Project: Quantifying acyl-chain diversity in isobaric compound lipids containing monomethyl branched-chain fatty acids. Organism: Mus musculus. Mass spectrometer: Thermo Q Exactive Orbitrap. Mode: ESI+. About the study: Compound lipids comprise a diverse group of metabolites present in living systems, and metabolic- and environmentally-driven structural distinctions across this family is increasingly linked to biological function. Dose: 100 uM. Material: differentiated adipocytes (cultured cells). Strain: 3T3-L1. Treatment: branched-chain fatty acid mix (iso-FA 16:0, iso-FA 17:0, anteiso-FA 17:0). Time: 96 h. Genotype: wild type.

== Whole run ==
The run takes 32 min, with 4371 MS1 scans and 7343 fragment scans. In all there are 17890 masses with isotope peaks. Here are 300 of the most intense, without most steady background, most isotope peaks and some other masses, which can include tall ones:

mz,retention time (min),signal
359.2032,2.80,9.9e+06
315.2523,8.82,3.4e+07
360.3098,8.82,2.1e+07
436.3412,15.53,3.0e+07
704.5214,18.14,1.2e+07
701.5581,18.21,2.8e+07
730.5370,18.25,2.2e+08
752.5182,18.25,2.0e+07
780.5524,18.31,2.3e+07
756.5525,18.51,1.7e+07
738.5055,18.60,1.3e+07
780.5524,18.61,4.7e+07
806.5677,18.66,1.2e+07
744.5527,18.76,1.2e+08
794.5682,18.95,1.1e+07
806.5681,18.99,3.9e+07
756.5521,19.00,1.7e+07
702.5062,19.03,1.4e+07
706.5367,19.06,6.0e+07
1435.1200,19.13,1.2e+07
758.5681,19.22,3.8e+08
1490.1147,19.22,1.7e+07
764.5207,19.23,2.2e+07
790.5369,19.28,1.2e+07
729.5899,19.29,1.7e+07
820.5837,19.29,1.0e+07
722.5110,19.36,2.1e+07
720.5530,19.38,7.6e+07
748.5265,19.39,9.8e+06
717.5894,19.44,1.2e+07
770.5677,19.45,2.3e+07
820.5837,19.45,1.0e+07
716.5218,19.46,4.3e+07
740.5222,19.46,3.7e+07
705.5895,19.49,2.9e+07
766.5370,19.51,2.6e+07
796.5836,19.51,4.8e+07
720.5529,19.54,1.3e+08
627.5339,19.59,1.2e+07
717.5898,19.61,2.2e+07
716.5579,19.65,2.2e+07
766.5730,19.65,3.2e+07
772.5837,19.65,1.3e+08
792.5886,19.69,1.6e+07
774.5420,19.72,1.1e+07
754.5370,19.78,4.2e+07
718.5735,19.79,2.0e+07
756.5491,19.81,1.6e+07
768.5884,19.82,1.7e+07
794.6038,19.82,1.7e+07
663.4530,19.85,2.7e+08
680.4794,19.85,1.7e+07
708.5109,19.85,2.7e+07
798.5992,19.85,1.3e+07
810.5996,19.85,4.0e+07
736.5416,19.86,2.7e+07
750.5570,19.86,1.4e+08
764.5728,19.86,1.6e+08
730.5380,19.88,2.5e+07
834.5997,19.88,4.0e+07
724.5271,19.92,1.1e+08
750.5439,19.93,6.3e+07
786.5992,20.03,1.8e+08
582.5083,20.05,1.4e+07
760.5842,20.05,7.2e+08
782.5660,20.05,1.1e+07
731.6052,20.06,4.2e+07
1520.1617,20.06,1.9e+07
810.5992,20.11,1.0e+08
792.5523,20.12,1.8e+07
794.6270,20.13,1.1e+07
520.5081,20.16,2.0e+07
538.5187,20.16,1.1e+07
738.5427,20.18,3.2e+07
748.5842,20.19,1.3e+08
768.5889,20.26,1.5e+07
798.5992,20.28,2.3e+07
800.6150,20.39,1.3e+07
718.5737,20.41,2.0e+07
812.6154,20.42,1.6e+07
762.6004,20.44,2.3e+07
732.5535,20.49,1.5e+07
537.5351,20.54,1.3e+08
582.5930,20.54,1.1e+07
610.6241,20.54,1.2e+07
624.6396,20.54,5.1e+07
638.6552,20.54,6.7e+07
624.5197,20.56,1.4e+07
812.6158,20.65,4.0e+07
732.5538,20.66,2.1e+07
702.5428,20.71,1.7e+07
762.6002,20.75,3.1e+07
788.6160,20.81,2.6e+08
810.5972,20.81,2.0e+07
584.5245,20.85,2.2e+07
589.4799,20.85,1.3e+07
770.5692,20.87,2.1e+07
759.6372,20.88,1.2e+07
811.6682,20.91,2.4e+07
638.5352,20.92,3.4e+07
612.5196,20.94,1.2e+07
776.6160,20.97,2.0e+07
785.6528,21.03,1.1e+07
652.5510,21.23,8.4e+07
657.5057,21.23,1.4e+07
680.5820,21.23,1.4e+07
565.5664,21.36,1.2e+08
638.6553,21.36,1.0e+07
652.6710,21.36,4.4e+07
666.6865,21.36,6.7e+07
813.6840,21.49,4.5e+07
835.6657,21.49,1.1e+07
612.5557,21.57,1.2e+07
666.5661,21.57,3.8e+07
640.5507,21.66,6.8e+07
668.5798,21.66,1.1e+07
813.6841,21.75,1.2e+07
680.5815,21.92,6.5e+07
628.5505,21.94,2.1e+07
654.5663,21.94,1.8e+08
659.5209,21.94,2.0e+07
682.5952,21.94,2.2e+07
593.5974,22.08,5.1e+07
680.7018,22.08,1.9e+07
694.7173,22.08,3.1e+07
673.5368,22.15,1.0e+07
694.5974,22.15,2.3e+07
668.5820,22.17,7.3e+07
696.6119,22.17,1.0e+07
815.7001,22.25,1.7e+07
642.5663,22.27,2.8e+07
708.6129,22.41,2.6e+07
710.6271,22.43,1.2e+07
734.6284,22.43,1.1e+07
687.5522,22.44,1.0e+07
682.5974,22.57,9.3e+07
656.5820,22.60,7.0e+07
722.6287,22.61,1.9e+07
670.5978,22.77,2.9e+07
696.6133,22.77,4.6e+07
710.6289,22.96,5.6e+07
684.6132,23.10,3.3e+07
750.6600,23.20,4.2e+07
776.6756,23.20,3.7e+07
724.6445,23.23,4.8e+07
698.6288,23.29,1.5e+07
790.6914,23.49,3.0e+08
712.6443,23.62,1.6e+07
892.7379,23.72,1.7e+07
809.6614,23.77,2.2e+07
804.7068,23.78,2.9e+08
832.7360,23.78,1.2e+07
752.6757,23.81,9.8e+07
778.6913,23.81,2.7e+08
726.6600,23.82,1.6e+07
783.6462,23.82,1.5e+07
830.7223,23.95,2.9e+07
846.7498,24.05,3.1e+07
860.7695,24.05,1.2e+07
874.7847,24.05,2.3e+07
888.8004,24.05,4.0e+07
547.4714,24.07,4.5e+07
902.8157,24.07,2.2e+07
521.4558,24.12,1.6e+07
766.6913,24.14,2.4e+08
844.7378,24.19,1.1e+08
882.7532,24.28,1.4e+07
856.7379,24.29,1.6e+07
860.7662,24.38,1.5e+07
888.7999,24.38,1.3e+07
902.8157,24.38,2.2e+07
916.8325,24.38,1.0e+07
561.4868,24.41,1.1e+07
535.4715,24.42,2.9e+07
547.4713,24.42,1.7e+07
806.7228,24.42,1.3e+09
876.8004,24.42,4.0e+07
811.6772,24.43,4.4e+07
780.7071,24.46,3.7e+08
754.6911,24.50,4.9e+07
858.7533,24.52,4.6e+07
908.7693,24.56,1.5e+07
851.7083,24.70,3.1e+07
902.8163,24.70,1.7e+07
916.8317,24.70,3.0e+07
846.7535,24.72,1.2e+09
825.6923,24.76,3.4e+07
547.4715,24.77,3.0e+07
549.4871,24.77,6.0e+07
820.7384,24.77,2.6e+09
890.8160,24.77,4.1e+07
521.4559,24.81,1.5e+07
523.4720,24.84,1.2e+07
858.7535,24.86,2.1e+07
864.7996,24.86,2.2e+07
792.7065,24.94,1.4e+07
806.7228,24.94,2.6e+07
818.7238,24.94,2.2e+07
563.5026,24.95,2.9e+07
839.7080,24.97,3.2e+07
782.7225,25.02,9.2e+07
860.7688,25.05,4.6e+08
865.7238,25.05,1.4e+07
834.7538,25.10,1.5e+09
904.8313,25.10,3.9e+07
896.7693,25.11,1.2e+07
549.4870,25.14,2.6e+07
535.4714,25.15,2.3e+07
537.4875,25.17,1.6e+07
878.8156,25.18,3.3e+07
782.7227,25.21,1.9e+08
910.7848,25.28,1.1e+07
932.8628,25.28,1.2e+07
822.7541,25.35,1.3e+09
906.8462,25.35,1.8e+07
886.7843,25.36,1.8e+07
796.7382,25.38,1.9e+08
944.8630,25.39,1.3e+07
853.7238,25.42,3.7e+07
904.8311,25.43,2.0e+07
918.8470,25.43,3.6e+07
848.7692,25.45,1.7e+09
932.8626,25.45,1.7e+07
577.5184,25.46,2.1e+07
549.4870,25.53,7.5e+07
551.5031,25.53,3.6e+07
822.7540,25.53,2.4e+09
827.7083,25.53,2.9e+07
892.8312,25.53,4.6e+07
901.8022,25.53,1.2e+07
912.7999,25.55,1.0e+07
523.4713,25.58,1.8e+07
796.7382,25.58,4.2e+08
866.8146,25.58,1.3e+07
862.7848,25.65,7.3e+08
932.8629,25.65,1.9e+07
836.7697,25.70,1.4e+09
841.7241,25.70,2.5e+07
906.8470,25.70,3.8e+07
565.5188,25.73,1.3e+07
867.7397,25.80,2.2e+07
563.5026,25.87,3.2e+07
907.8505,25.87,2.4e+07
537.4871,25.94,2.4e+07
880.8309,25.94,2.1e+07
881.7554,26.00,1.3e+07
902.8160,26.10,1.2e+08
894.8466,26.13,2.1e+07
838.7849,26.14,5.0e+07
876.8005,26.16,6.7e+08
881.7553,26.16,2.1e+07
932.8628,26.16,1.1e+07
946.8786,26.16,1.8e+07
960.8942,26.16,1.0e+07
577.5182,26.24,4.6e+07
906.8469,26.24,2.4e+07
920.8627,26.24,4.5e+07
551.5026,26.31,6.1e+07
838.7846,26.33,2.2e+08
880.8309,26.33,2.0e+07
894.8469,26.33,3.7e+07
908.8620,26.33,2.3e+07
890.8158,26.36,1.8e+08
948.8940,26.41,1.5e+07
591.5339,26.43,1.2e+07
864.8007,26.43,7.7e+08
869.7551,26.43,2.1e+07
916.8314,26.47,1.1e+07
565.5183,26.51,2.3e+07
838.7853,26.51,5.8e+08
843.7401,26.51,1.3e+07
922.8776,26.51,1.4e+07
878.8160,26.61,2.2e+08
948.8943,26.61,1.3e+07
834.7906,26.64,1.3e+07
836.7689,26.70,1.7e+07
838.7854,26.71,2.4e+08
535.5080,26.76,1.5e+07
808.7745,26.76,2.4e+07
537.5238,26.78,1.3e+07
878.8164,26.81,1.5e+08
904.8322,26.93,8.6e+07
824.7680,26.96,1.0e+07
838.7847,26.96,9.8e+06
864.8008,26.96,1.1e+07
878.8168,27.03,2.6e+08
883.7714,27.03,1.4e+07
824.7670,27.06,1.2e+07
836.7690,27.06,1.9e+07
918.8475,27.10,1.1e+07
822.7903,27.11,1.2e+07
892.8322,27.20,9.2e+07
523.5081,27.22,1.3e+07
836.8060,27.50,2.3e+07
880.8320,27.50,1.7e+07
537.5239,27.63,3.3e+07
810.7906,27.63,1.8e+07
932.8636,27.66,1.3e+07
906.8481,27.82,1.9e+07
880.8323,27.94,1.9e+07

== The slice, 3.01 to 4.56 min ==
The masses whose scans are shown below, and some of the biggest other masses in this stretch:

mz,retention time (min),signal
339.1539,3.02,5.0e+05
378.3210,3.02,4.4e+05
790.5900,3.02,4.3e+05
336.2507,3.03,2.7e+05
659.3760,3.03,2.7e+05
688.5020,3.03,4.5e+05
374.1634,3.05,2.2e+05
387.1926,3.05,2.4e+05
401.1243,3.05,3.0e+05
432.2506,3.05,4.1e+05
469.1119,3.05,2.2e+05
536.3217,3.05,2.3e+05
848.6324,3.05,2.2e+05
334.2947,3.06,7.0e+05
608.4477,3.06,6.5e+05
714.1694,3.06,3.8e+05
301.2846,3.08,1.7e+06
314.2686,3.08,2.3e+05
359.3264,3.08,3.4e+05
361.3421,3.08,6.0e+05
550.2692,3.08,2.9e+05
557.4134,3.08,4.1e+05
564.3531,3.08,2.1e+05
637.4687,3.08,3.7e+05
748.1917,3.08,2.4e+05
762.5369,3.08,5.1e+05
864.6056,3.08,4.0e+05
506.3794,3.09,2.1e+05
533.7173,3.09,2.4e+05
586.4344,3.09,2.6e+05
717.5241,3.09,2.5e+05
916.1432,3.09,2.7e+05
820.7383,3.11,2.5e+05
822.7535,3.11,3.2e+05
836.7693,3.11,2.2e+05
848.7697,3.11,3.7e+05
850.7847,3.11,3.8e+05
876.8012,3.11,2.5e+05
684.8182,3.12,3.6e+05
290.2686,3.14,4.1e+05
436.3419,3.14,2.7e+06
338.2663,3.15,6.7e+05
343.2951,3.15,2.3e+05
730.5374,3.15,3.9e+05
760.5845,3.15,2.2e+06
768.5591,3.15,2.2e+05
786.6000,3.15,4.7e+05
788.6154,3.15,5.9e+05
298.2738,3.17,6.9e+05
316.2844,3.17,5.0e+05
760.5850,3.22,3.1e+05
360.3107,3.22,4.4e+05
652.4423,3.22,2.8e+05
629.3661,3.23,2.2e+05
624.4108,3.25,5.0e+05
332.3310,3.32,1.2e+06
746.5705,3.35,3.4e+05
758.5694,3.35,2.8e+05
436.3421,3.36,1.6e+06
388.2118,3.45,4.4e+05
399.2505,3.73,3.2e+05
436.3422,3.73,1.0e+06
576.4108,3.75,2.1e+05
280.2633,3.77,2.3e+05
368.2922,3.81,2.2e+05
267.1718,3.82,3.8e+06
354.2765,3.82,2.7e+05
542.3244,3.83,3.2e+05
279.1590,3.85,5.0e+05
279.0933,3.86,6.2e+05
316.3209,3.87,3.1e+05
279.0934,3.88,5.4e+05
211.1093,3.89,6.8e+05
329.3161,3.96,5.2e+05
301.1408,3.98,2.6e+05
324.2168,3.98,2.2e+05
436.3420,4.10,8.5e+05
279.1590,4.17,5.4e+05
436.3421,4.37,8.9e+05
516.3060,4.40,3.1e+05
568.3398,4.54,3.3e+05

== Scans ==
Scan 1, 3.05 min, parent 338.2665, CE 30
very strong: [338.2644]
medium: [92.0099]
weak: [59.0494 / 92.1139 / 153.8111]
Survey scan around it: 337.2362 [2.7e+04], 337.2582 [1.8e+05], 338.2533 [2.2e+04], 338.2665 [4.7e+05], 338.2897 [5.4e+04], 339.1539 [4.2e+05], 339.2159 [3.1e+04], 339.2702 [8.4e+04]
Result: The ion is C18H37NNaO3+. Another ion of the same compound would help confirm this. Estimated probability 0.98.
Fragment ions:
59.0494: C3H7O+
338.2644: C18H37NNaO3+ precursor

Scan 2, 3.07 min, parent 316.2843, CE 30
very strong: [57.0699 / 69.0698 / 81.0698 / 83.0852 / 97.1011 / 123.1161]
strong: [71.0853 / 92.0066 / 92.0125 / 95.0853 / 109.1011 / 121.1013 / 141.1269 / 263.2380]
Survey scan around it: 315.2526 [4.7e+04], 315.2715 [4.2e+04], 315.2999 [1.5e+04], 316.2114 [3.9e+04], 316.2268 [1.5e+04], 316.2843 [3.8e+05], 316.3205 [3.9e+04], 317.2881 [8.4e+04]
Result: The ion is C18H38NO3+. Estimated probability 1.00. Likely class: Fatty Acyls.
Fragment ions:
57.0699: C4H9+
69.0698: C5H9+
71.0853: C5H11+
81.0698: C6H9+
83.0852: C6H11+
95.0853: C7H11+
97.1011: C7H13+
109.1011: C8H13+
121.1013: C9H13+
123.1161: C9H15+
141.1269: C9H17O+

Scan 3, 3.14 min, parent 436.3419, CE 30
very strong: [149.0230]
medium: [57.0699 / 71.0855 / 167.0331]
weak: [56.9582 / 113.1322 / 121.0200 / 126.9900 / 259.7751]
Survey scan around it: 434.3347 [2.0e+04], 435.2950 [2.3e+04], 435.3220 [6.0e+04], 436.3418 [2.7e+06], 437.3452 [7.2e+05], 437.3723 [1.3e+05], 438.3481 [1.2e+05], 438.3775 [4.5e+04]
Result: C26H46NO4+; most likely C26H42O4 as [M+NH4]+. No structure assigned. Estimated probability 0.93.
Chance of each structure for C26H42O4 [M+NH4]+:
Dinonyl phthalate, CCCCCCCCCOC(=O)c1ccccc1C(=O)OCCCCCCCCC (11%)
Octyl decyl phthalate, CCCCCCCCCCOC(=O)c1ccccc1C(=O)OCCCCCCCC (5%)
1-O-heptyl 2-O-undecyl benzene-1,2-dicarboxylate, CCCCCCCCCCCOC(=O)c1ccccc1C(=O)OCCCCCCC (4%)
bis(2-ethylheptyl) benzene-1,2-dicarboxylate, CCCCCC(CC)COC(=O)c1ccccc1C(=O)OCC(CC)CCCCC (3%)
something else (77%)
Fragment ions:
57.0699: C4H9+
71.0855: C5H11+
149.0230: C8H5O3+
167.0331: C8H7O4+

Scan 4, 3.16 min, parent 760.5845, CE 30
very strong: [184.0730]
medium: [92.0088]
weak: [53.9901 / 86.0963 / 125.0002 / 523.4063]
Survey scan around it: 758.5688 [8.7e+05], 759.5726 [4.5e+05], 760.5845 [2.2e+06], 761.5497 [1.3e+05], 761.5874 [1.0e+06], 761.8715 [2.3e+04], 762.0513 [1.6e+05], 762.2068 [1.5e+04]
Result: PC 34:1, C42H82NO8P, [M+H]+; phosphatidylcholine by its class-specific fragments.
Fragment ions:
86.0963: C5H12N+
125.0002: C2H6O4P+
184.0730: C5H15NO4P+

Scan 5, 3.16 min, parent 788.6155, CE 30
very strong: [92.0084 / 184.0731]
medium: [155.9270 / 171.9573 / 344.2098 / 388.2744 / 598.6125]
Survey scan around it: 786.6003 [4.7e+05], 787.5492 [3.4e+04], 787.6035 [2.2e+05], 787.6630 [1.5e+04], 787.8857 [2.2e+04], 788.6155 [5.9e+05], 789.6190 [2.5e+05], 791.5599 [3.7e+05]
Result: Lipid: PC 36:1 (C44H86NO8P, [M+H]+). Only the total of carbons and double bonds is known.
Fragment ions:
184.0731: C5H15NO4P+
598.6125: C38H80NO3+

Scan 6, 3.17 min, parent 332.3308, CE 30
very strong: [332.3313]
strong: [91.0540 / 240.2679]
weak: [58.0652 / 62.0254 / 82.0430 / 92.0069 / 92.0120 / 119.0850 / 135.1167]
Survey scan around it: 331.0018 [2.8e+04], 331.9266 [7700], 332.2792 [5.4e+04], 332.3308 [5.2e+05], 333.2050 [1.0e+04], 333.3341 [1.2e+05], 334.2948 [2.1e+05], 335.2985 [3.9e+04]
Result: The ion is C23H42N+. Estimated probability 1.00. Likely class: Benzene and substituted derivatives.
Fragment ions:
58.0652: C3H8N+
91.0540: C7H7+
119.0850: C9H11+
135.1167: C10H15+
240.2679: C16H34N+ (C7H8 lost)
332.3313: C23H42N+ precursor

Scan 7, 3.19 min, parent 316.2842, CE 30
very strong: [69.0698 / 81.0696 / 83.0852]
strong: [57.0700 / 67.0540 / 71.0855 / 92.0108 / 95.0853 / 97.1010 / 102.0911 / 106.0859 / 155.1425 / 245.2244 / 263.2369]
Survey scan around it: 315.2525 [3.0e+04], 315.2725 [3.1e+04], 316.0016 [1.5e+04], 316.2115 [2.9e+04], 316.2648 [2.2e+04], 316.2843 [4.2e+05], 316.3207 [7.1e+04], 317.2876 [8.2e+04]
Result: The ion is C18H38NO3+. Estimated probability 1.00.
Fragment ions:
57.0700: C4H9+
67.0540: C5H7+
69.0698: C5H9+
71.0855: C5H11+
81.0696: C6H9+
83.0852: C6H11+
95.0853: C7H11+
97.1010: C7H13+
155.1425: C10H19O+
263.2369: C18H31O+ (2 H2O + NH3 lost)

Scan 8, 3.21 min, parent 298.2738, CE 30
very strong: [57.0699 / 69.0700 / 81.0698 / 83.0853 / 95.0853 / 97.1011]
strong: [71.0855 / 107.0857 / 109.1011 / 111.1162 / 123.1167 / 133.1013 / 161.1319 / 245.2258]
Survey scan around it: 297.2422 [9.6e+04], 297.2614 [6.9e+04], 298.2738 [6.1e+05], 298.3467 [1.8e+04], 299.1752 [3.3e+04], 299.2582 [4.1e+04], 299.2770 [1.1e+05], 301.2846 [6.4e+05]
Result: The ion is C18H36NO2+. Estimated probability 1.00.
Fragment ions:
57.0699: C4H9+
69.0700: C5H9+
71.0855: C5H11+
81.0698: C6H9+
83.0853: C6H11+
95.0853: C7H11+
97.1011: C7H13+
107.0857: C8H11+
109.1011: C8H13+
111.1162: C8H15+
123.1167: C9H15+
133.1013: C10H13+
161.1319: C12H17+
245.2258: C18H29+ (2 H2O + NH3 lost)

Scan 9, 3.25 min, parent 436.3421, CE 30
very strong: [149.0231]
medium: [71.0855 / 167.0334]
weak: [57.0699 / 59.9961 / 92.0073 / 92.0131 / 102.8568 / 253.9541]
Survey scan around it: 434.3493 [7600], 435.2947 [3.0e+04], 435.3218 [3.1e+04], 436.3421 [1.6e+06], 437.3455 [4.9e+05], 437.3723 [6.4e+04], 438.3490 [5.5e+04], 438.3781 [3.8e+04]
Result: C26H46NO4+; most likely C26H42O4 as [M+NH4]+. No structure assigned. Estimated probability 0.92.
Chance of each structure for C26H42O4 [M+NH4]+:
Dinonyl phthalate, CCCCCCCCCOC(=O)c1ccccc1C(=O)OCCCCCCCCC (11%)
Octyl decyl phthalate, CCCCCCCCCCOC(=O)c1ccccc1C(=O)OCCCCCCCC (5%)
1-O-heptyl 2-O-undecyl benzene-1,2-dicarboxylate, CCCCCCCCCCCOC(=O)c1ccccc1C(=O)OCCCCCCC (4%)
bis(2-ethylheptyl) benzene-1,2-dicarboxylate, CCCCCC(CC)COC(=O)c1ccccc1C(=O)OCC(CC)CCCCC (3%)
something else (77%)
Fragment ions:
57.0699: C4H9+
71.0855: C5H11+
149.0231: C8H5O3+
167.0334: C8H7O4+

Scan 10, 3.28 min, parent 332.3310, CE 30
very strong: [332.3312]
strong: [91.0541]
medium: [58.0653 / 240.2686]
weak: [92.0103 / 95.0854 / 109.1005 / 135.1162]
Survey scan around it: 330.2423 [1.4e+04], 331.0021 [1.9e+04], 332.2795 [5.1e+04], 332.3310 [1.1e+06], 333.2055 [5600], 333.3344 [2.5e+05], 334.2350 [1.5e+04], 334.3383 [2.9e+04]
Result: The ion is C23H42N+. Estimated probability 1.00.
Fragment ions:
58.0653: C3H8N+
91.0541: C7H7+
95.0854: C7H11+
135.1162: C10H15+
240.2686: C16H34N+ (C7H8 lost)
332.3312: C23H42N+ precursor

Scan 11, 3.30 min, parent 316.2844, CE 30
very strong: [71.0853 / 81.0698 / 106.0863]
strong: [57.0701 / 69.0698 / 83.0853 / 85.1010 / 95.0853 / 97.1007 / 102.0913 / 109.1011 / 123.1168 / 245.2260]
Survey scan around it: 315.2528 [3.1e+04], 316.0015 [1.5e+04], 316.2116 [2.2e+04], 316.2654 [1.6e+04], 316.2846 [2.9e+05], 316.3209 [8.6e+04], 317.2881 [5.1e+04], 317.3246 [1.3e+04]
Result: Level 3: related to the [M+H]+ ion of Gly-C14:0, CCCCCCCCCCCCCC(=O)NCC(=O)O, with +C2H6 (+30.0470 Da). So [M+H]+ of C18H37NO3. The link is tentative.
Fragment ions:
57.0701: C4H9+
69.0698: C5H9+
71.0853: C5H11+
81.0698: C6H9+
83.0853: C6H11+
85.1010: C6H13+
95.0853: C7H11+
97.1007: C7H13+
106.0863: C4H12NO2+
109.1011: C8H13+
123.1168: C9H15+

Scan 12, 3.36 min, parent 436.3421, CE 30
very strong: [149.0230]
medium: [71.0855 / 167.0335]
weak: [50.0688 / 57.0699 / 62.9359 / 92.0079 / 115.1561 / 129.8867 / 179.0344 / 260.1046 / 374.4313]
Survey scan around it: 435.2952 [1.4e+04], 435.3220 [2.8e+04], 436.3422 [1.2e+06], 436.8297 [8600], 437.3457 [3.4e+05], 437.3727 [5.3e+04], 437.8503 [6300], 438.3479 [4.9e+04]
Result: C26H46NO4+; most likely C26H42O4 as [M+NH4]+. No structure assigned. Estimated probability 0.91. Likely class: Benzene and substituted derivatives.
Chance of each structure for C26H42O4 [M+NH4]+:
Dinonyl phthalate, CCCCCCCCCOC(=O)c1ccccc1C(=O)OCCCCCCCCC (11%)
Octyl decyl phthalate, CCCCCCCCCCOC(=O)c1ccccc1C(=O)OCCCCCCCC (5%)
1-O-heptyl 2-O-undecyl benzene-1,2-dicarboxylate, CCCCCCCCCCCOC(=O)c1ccccc1C(=O)OCCCCCCC (4%)
bis(2-ethylheptyl) benzene-1,2-dicarboxylate, CCCCCC(CC)COC(=O)c1ccccc1C(=O)OCC(CC)CCCCC (3%)
something else (77%)
Fragment ions:
57.0699: C4H9+
71.0855: C5H11+
149.0230: C8H5O3+
167.0335: C8H7O4+

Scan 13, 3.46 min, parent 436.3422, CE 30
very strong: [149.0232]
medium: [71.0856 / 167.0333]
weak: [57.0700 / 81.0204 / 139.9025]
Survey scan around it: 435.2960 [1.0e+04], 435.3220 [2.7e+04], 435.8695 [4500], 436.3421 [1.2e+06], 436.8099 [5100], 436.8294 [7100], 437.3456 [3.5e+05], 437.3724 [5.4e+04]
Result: C26H46NO4+; most likely C26H42O4 as [M+NH4]+. No structure assigned. Estimated probability 0.93. Likely class: Benzene and substituted derivatives.
Chance of each structure for C26H42O4 [M+NH4]+:
Dinonyl phthalate, CCCCCCCCCOC(=O)c1ccccc1C(=O)OCCCCCCCCC (11%)
Octyl decyl phthalate, CCCCCCCCCCOC(=O)c1ccccc1C(=O)OCCCCCCCC (5%)
1-O-heptyl 2-O-undecyl benzene-1,2-dicarboxylate, CCCCCCCCCCCOC(=O)c1ccccc1C(=O)OCCCCCCC (4%)
bis(2-ethylheptyl) benzene-1,2-dicarboxylate, CCCCCC(CC)COC(=O)c1ccccc1C(=O)OCC(CC)CCCCC (3%)
something else (77%)
Fragment ions:
57.0700: C4H9+
71.0856: C5H11+
149.0232: C8H5O3+
167.0333: C8H7O4+

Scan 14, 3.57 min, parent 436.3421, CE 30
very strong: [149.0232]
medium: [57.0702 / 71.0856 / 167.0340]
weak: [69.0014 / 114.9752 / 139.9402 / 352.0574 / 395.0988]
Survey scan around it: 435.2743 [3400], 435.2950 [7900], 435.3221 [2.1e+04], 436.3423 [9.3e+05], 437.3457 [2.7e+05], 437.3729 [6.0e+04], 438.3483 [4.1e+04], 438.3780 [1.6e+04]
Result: C26H46NO4+; most likely C26H42O4 as [M+NH4]+. No structure assigned. Estimated probability 0.91.
Chance of each structure for C26H42O4 [M+NH4]+:
Dinonyl phthalate, CCCCCCCCCOC(=O)c1ccccc1C(=O)OCCCCCCCCC (11%)
Octyl decyl phthalate, CCCCCCCCCCOC(=O)c1ccccc1C(=O)OCCCCCCCC (5%)
1-O-heptyl 2-O-undecyl benzene-1,2-dicarboxylate, CCCCCCCCCCCOC(=O)c1ccccc1C(=O)OCCCCCCC (4%)
bis(2-ethylheptyl) benzene-1,2-dicarboxylate, CCCCCC(CC)COC(=O)c1ccccc1C(=O)OCC(CC)CCCCC (3%)
something else (77%)
Fragment ions:
57.0702: C4H9+
71.0856: C5H11+
149.0232: C8H5O3+
167.0340: C8H7O4+

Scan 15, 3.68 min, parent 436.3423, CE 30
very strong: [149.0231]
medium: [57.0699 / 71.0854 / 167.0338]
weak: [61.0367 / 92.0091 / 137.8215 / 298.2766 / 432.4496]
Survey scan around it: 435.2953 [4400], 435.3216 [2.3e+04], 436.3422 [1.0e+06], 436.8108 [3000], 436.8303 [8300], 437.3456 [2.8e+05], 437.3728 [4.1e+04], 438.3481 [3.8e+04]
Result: C26H46NO4+; most likely C26H42O4 as [M+NH4]+. No structure assigned. Estimated probability 0.91. Likely class: Benzene and substituted derivatives.
Chance of each structure for C26H42O4 [M+NH4]+:
Dinonyl phthalate, CCCCCCCCCOC(=O)c1ccccc1C(=O)OCCCCCCCCC (11%)
Octyl decyl phthalate, CCCCCCCCCCOC(=O)c1ccccc1C(=O)OCCCCCCCC (5%)
1-O-heptyl 2-O-undecyl benzene-1,2-dicarboxylate, CCCCCCCCCCCOC(=O)c1ccccc1C(=O)OCCCCCCC (4%)
bis(2-ethylheptyl) benzene-1,2-dicarboxylate, CCCCCC(CC)COC(=O)c1ccccc1C(=O)OCC(CC)CCCCC (3%)
something else (77%)
Fragment ions:
57.0699: C4H9+
71.0854: C5H11+
149.0231: C8H5O3+
167.0338: C8H7O4+

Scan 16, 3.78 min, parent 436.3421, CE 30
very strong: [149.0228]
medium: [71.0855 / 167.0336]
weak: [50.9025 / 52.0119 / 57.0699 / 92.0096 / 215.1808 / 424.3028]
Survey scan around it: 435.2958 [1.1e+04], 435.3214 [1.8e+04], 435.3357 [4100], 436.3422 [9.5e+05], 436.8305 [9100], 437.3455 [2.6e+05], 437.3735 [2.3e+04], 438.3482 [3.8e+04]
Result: C26H46NO4+; most likely C26H42O4 as [M+NH4]+. No structure assigned. Estimated probability 0.91.
Chance of each structure for C26H42O4 [M+NH4]+:
Dinonyl phthalate, CCCCCCCCCOC(=O)c1ccccc1C(=O)OCCCCCCCCC (11%)
Octyl decyl phthalate, CCCCCCCCCCOC(=O)c1ccccc1C(=O)OCCCCCCCC (5%)
1-O-heptyl 2-O-undecyl benzene-1,2-dicarboxylate, CCCCCCCCCCCOC(=O)c1ccccc1C(=O)OCCCCCCC (4%)
bis(2-ethylheptyl) benzene-1,2-dicarboxylate, CCCCCC(CC)COC(=O)c1ccccc1C(=O)OCC(CC)CCCCC (3%)
something else (77%)
Fragment ions:
57.0699: C4H9+
71.0855: C5H11+
149.0228: C8H5O3+
167.0336: C8H7O4+

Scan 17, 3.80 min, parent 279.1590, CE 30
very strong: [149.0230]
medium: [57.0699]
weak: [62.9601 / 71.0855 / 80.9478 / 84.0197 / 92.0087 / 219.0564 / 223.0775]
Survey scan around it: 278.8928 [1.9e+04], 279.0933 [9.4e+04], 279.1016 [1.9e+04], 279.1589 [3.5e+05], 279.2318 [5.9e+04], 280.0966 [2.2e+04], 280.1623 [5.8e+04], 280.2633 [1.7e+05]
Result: Likely Dibutyl phthalate, CCCCOC(=O)c1ccccc1C(=O)OCCCC or a close isomer (C16H22O4, [M+H]+). Estimated probability 0.81. Likely class: Benzene and substituted derivatives.
Fragment ions:
57.0699: C4H9+
149.0230: C8H5O3+

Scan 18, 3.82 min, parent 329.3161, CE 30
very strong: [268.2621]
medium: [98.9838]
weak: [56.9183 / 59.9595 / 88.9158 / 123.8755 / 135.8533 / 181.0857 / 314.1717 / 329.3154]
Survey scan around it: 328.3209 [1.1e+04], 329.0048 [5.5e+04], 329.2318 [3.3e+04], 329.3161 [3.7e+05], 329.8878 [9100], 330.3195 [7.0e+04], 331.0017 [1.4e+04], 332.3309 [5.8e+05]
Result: Tentative composition C19H41N2O2+. Estimated probability 0.78.
Chance of each structure for C19H40N2O2 [M+H]+:
N,N-dimethyl-3-(tetradecanoylamino)propan-1-amine oxide, CCCCCCCCCCCCCC(=O)NCCC[N+](C)(C)[O-] (27%)
something else (73%)
Fragment ions:
268.2621: C17H34NO+ (C2H7NO lost)
329.3154: C19H41N2O2+ precursor

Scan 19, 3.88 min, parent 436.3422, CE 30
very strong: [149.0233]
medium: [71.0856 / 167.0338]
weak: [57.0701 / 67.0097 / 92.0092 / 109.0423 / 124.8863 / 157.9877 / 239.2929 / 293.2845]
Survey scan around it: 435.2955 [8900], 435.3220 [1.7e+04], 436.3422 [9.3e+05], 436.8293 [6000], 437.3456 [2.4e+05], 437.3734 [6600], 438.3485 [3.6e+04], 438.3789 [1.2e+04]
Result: C26H46NO4+; most likely C26H42O4 as [M+NH4]+. No structure assigned. Estimated probability 0.91.
Chance of each structure for C26H42O4 [M+NH4]+:
Dinonyl phthalate, CCCCCCCCCOC(=O)c1ccccc1C(=O)OCCCCCCCCC (11%)
Octyl decyl phthalate, CCCCCCCCCCOC(=O)c1ccccc1C(=O)OCCCCCCCC (5%)
1-O-heptyl 2-O-undecyl benzene-1,2-dicarboxylate, CCCCCCCCCCCOC(=O)c1ccccc1C(=O)OCCCCCCC (4%)
bis(2-ethylheptyl) benzene-1,2-dicarboxylate, CCCCCC(CC)COC(=O)c1ccccc1C(=O)OCC(CC)CCCCC (3%)
something else (77%)
Fragment ions:
57.0701: C4H9+
71.0856: C5H11+
149.0233: C8H5O3+
167.0338: C8H7O4+

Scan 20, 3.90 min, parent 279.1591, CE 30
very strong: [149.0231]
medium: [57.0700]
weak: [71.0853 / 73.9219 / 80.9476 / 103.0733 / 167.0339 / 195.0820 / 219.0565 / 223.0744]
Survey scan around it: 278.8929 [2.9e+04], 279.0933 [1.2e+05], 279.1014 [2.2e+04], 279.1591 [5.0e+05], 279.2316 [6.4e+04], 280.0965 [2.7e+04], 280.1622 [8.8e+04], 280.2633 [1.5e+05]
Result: Tentatively MEHP, CCCCC(CC)COC(=O)c1ccccc1C(=O)O (C16H22O4, [M+H]+). Estimated probability 0.65. Likely class: Benzene and substituted derivatives.
Chance of each structure for C16H22O4 [M+H]+:
MEHP, CCCCC(CC)COC(=O)c1ccccc1C(=O)O (65%)
Octyl hydrogen phthalate, CCCCCCCCOC(=O)c1ccccc1C(=O)O (4%)
something else (31%)
Fragment ions:
57.0700: C4H9+
149.0231: C8H5O3+

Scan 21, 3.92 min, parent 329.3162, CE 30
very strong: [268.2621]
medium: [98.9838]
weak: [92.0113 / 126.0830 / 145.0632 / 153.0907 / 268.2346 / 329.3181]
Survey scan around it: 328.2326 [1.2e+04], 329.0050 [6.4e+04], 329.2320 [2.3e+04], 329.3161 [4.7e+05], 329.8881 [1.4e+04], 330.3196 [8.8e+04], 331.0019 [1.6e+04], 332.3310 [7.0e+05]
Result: Tentative composition C19H41N2O2+. Estimated probability 0.90.
Fragment ions:
268.2621: C17H34NO+ (C2H7NO lost)
329.3181: C19H41N2O2+ precursor

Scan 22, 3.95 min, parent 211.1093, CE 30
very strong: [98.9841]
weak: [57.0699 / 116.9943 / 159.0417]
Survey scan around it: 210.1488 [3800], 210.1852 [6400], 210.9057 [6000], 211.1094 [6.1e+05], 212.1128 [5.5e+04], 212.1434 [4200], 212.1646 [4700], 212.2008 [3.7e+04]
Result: Tentatively Di-n-butyl phosphate, CCCCOP(=O)(O)OCCCC (C8H19O4P, [M+H]+). Estimated probability 0.62.
Chance of each structure for C8H19O4P [M+H]+:
Di-n-butyl phosphate, CCCCOP(=O)(O)OCCCC (62%)
bis(2-methylpropyl) hydrogen phosphate, CC(C)COP(=O)(O)OCC(C)C (5%)
something else (33%)
Fragment ions:
98.9841: H4O4P+

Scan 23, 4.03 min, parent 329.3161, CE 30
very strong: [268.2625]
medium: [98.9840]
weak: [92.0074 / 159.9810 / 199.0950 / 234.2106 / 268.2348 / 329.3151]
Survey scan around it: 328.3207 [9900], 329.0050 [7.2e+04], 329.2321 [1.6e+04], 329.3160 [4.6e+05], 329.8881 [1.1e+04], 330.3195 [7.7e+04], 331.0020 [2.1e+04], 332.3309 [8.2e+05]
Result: Tentative composition C19H41N2O2+. Estimated probability 0.90.
Fragment ions:
268.2625: C17H34NO+ (C2H7NO lost)
329.3151: C19H41N2O2+ precursor

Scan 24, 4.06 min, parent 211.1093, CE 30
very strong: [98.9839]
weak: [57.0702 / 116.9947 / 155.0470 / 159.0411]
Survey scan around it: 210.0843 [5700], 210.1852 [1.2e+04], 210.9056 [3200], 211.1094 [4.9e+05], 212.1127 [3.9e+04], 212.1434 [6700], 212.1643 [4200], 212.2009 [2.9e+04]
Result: Tentatively Di-n-butyl phosphate, CCCCOP(=O)(O)OCCCC (C8H19O4P, [M+H]+). Estimated probability 0.62. Likely class: Organic phosphoric acids and derivatives.
Chance of each structure for C8H19O4P [M+H]+:
Di-n-butyl phosphate, CCCCOP(=O)(O)OCCCC (62%)
bis(2-methylpropyl) hydrogen phosphate, CC(C)COP(=O)(O)OCC(C)C (5%)
something else (33%)
Fragment ions:
98.9839: H4O4P+

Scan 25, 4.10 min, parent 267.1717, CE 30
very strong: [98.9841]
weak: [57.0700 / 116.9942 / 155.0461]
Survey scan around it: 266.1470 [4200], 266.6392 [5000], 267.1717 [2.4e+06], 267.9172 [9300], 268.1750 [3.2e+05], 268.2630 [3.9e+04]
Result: Likely Tributyl phosphate, CCCCOP(=O)(OCCCC)OCCCC (C12H27O4P, [M+H]+). Estimated probability 0.75.
Chance of each structure for C12H27O4P [M+H]+:
Tributyl phosphate, CCCCOP(=O)(OCCCC)OCCCC (75%)
Triisobutyl phosphate, CC(C)COP(=O)(OCC(C)C)OCC(C)C (6%)
something else (19%)
Fragment ions:
98.9841: H4O4P+
155.0461: C4H12O4P+

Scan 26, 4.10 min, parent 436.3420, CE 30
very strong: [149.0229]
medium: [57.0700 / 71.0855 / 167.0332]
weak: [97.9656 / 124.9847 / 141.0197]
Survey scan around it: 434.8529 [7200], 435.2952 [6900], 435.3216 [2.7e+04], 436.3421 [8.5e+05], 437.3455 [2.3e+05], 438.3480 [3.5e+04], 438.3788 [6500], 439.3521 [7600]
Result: C26H46NO4+; most likely C26H42O4 as [M+NH4]+. No structure assigned. Estimated probability 0.92.
Chance of each structure for C26H42O4 [M+NH4]+:
Dinonyl phthalate, CCCCCCCCCOC(=O)c1ccccc1C(=O)OCCCCCCCCC (11%)
Octyl decyl phthalate, CCCCCCCCCCOC(=O)c1ccccc1C(=O)OCCCCCCCC (5%)
1-O-heptyl 2-O-undecyl benzene-1,2-dicarboxylate, CCCCCCCCCCCOC(=O)c1ccccc1C(=O)OCCCCCCC (4%)
bis(2-ethylheptyl) benzene-1,2-dicarboxylate, CCCCCC(CC)COC(=O)c1ccccc1C(=O)OCC(CC)CCCCC (3%)
something else (77%)
Fragment ions:
57.0700: C4H9+
71.0855: C5H11+
149.0229: C8H5O3+
167.0332: C8H7O4+

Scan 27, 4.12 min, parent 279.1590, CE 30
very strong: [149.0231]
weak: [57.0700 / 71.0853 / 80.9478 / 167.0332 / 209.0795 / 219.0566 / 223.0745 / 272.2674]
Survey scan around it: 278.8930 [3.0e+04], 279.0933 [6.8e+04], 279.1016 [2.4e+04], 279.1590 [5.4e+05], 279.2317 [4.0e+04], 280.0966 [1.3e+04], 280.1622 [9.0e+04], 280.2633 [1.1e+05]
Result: Tentatively Dibutyl phthalate, CCCCOC(=O)c1ccccc1C(=O)OCCCC or a related isomer (C16H22O4, [M+H]+). Estimated probability 0.55. Likely class: Benzene and substituted derivatives.
Fragment ions:
57.0700: C4H9+
149.0231: C8H5O3+

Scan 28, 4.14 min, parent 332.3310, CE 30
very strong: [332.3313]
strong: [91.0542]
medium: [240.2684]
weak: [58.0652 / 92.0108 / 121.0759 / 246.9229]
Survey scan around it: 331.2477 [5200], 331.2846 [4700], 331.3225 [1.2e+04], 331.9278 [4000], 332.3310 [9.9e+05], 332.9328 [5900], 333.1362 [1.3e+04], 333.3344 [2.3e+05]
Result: The ion is C23H42N+. Estimated probability 1.00.
Fragment ions:
58.0652: C3H8N+
91.0542: C7H7+
240.2684: C16H34N+ (C7H8 lost)
332.3313: C23H42N+ precursor

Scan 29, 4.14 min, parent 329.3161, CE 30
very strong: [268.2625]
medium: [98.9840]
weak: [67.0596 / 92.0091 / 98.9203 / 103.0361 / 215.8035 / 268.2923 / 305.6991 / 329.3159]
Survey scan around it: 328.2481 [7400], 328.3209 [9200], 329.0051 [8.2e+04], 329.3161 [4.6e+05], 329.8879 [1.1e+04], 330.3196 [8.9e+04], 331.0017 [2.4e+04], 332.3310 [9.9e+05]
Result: Tentative formulas, best first: C19H41N2O2+, score 0.47.

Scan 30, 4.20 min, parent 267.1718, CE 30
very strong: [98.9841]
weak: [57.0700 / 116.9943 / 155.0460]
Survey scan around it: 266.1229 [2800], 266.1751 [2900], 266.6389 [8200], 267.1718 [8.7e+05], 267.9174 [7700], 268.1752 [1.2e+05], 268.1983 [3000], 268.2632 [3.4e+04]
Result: Likely Tributyl phosphate, CCCCOP(=O)(OCCCC)OCCCC (C12H27O4P, [M+H]+). Estimated probability 0.75. Likely class: Organic phosphoric acids and derivatives.
Chance of each structure for C12H27O4P [M+H]+:
Tributyl phosphate, CCCCOP(=O)(OCCCC)OCCCC (75%)
Triisobutyl phosphate, CC(C)COP(=O)(OCC(C)C)OCC(C)C (6%)
something else (19%)
Fragment ions:
98.9841: H4O4P+
155.0460: C4H12O4P+

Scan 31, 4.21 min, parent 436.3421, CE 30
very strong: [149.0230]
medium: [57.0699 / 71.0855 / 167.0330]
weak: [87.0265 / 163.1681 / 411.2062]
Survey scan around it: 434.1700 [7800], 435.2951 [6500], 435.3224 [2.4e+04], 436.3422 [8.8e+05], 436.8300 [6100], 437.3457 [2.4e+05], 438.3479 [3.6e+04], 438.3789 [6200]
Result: C26H46NO4+; most likely C26H42O4 as [M+NH4]+. No structure assigned. Estimated probability 0.92.
Chance of each structure for C26H42O4 [M+NH4]+:
Dinonyl phthalate, CCCCCCCCCOC(=O)c1ccccc1C(=O)OCCCCCCCCC (11%)
Octyl decyl phthalate, CCCCCCCCCCOC(=O)c1ccccc1C(=O)OCCCCCCCC (5%)
1-O-heptyl 2-O-undecyl benzene-1,2-dicarboxylate, CCCCCCCCCCCOC(=O)c1ccccc1C(=O)OCCCCCCC (4%)
bis(2-ethylheptyl) benzene-1,2-dicarboxylate, CCCCCC(CC)COC(=O)c1ccccc1C(=O)OCC(CC)CCCCC (3%)
something else (77%)
Fragment ions:
57.0699: C4H9+
71.0855: C5H11+
149.0230: C8H5O3+
167.0330: C8H7O4+

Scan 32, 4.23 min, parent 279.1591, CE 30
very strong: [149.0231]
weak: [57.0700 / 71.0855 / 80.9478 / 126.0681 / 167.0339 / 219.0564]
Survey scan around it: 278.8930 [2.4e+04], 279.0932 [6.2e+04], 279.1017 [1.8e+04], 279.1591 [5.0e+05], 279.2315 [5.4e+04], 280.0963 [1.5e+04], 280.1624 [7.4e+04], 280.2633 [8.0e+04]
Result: Tentatively MEHP, CCCCC(CC)COC(=O)c1ccccc1C(=O)O (C16H22O4, [M+H]+). Estimated probability 0.66. Likely class: Benzene and substituted derivatives.
Chance of each structure for C16H22O4 [M+H]+:
MEHP, CCCCC(CC)COC(=O)c1ccccc1C(=O)O (66%)
Octyl hydrogen phthalate, CCCCCCCCOC(=O)c1ccccc1C(=O)O (4%)
something else (30%)
Fragment ions:
57.0700: C4H9+
149.0231: C8H5O3+

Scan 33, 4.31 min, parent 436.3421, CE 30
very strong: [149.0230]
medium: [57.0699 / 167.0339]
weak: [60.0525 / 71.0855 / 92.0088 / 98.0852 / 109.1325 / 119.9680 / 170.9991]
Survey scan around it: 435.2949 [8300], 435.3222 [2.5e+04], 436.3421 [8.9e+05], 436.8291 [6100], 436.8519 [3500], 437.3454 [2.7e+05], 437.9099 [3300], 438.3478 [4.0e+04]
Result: C26H46NO4+; most likely C26H42O4 as [M+NH4]+. No structure assigned. Estimated probability 0.91.
Chance of each structure for C26H42O4 [M+NH4]+:
Dinonyl phthalate, CCCCCCCCCOC(=O)c1ccccc1C(=O)OCCCCCCCCC (11%)
Octyl decyl phthalate, CCCCCCCCCCOC(=O)c1ccccc1C(=O)OCCCCCCCC (5%)
1-O-heptyl 2-O-undecyl benzene-1,2-dicarboxylate, CCCCCCCCCCCOC(=O)c1ccccc1C(=O)OCCCCCCC (4%)
bis(2-ethylheptyl) benzene-1,2-dicarboxylate, CCCCCC(CC)COC(=O)c1ccccc1C(=O)OCC(CC)CCCCC (3%)
something else (77%)
Fragment ions:
57.0699: C4H9+
71.0855: C5H11+
149.0230: C8H5O3+
167.0339: C8H7O4+

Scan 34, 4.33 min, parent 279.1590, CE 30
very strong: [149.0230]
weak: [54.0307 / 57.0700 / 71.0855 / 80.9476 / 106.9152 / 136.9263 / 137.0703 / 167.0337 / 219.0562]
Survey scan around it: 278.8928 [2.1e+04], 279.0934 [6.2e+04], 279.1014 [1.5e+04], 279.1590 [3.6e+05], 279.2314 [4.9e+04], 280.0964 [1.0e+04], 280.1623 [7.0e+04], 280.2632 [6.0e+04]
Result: Tentatively MEHP, CCCCC(CC)COC(=O)c1ccccc1C(=O)O (C16H22O4, [M+H]+). Estimated probability 0.65. Likely class: Benzene and substituted derivatives.
Chance of each structure for C16H22O4 [M+H]+:
MEHP, CCCCC(CC)COC(=O)c1ccccc1C(=O)O (65%)
Octyl hydrogen phthalate, CCCCCCCCOC(=O)c1ccccc1C(=O)O (4%)
something else (31%)
Fragment ions:
57.0700: C4H9+
149.0230: C8H5O3+

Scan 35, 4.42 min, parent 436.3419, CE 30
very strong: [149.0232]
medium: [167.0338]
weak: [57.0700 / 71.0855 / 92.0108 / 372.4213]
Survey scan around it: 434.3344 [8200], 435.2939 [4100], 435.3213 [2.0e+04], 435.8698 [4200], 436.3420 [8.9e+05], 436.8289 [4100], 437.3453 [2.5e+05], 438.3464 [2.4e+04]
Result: C26H46NO4+; most likely C26H42O4 as [M+NH4]+. No structure assigned. Estimated probability 0.92. Likely class: Benzene and substituted derivatives.
Chance of each structure for C26H42O4 [M+NH4]+:
Dinonyl phthalate, CCCCCCCCCOC(=O)c1ccccc1C(=O)OCCCCCCCCC (11%)
Octyl decyl phthalate, CCCCCCCCCCOC(=O)c1ccccc1C(=O)OCCCCCCCC (5%)
1-O-heptyl 2-O-undecyl benzene-1,2-dicarboxylate, CCCCCCCCCCCOC(=O)c1ccccc1C(=O)OCCCCCCC (4%)
bis(2-ethylheptyl) benzene-1,2-dicarboxylate, CCCCCC(CC)COC(=O)c1ccccc1C(=O)OCC(CC)CCCCC (3%)
something else (77%)
Fragment ions:
57.0700: C4H9+
71.0855: C5H11+
149.0232: C8H5O3+
167.0338: C8H7O4+

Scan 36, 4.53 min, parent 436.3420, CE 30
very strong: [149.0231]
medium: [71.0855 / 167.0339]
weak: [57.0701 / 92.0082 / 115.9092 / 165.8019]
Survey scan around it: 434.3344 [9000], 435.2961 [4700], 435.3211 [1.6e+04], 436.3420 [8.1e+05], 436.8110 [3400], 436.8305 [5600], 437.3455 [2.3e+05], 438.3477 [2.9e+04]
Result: C26H46NO4+; most likely C26H42O4 as [M+NH4]+. No structure assigned. Estimated probability 0.92. Likely class: Benzene and substituted derivatives.
Chance of each structure for C26H42O4 [M+NH4]+:
Dinonyl phthalate, CCCCCCCCCOC(=O)c1ccccc1C(=O)OCCCCCCCCC (11%)
Octyl decyl phthalate, CCCCCCCCCCOC(=O)c1ccccc1C(=O)OCCCCCCCC (5%)
1-O-heptyl 2-O-undecyl benzene-1,2-dicarboxylate, CCCCCCCCCCCOC(=O)c1ccccc1C(=O)OCCCCCCC (4%)
bis(2-ethylheptyl) benzene-1,2-dicarboxylate, CCCCCC(CC)COC(=O)c1ccccc1C(=O)OCC(CC)CCCCC (3%)
something else (77%)
Fragment ions:
57.0701: C4H9+
71.0855: C5H11+
149.0231: C8H5O3+
167.0339: C8H7O4+

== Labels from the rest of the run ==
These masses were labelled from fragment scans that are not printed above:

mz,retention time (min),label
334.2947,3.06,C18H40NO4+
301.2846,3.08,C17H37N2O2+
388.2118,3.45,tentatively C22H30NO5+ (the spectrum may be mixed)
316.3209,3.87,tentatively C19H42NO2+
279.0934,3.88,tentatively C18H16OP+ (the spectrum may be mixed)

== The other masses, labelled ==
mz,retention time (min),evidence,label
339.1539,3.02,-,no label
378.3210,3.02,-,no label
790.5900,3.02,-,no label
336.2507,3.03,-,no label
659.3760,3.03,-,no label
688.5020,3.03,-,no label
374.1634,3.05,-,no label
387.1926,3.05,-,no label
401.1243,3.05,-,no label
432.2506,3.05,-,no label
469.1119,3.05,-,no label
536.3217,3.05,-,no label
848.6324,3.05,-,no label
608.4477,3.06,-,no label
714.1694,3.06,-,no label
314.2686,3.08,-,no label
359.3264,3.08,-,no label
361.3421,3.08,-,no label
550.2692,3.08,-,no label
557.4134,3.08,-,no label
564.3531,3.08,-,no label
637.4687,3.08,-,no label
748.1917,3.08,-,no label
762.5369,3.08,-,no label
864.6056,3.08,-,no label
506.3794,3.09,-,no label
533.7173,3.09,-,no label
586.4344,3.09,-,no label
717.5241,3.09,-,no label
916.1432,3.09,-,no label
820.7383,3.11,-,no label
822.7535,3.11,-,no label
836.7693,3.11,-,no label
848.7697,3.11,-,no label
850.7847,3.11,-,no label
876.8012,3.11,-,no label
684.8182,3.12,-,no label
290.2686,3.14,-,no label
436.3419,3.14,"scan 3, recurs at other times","probably C26H42O4 [M+NH4]+ (perhaps background, or a peak's tail)"
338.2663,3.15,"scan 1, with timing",probably [M+Na]+ of the molecule that gives 316.2844 (C18H37NO3)
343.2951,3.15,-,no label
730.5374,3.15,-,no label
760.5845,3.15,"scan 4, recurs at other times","PC 34:1, C42H82NO8P [M+H]+ (perhaps background, or a peak's tail)"
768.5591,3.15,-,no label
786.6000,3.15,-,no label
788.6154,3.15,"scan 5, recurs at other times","PC 36:1, C44H86NO8P [M+H]+ (perhaps background, or a peak's tail)"
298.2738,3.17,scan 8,C18H36NO2+
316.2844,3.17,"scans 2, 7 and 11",probably C18H37NO3 [M+H]+
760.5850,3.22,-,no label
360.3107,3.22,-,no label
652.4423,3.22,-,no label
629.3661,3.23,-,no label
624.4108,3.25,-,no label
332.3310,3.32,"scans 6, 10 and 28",C23H42N+
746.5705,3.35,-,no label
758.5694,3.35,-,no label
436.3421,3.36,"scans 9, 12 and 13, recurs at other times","probably C26H42O4 [M+NH4]+ (perhaps background, or a peak's tail)"
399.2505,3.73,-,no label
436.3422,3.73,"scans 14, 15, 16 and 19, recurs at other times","probably C26H42O4 [M+NH4]+ (perhaps background, or a peak's tail)"
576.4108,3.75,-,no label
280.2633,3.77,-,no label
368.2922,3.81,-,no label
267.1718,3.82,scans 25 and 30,"likely Tributyl phosphate, C12H27O4P [M+H]+, usually a lab contaminant"
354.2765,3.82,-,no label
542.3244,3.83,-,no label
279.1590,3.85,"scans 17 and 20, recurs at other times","likely Dibutyl phthalate or an isomer, C16H22O4 [M+H]+, usually a lab contaminant (perhaps background, or a peak's tail)"
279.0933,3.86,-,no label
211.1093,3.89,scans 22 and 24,"tentatively Di-n-butyl phosphate, C8H19O4P [M+H]+, usually a lab contaminant"
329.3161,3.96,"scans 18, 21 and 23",tentatively C19H41N2O2+
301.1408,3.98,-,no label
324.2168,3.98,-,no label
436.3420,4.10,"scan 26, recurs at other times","probably C26H42O4 [M+NH4]+ (perhaps background, or a peak's tail)"
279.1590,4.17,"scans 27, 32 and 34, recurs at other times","tentatively Dibutyl phthalate or an isomer, C16H22O4 [M+H]+, usually a lab contaminant (perhaps background, or a peak's tail)"
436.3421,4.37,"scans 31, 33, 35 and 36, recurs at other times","probably C26H42O4 [M+NH4]+ (perhaps background, or a peak's tail)"
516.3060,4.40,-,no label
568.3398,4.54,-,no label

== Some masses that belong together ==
- At 3.17 min, 2 masses probably come from one molecule, C18H37NO3: 316.2844 [M+H]+ and 338.2663 [M+Na]+.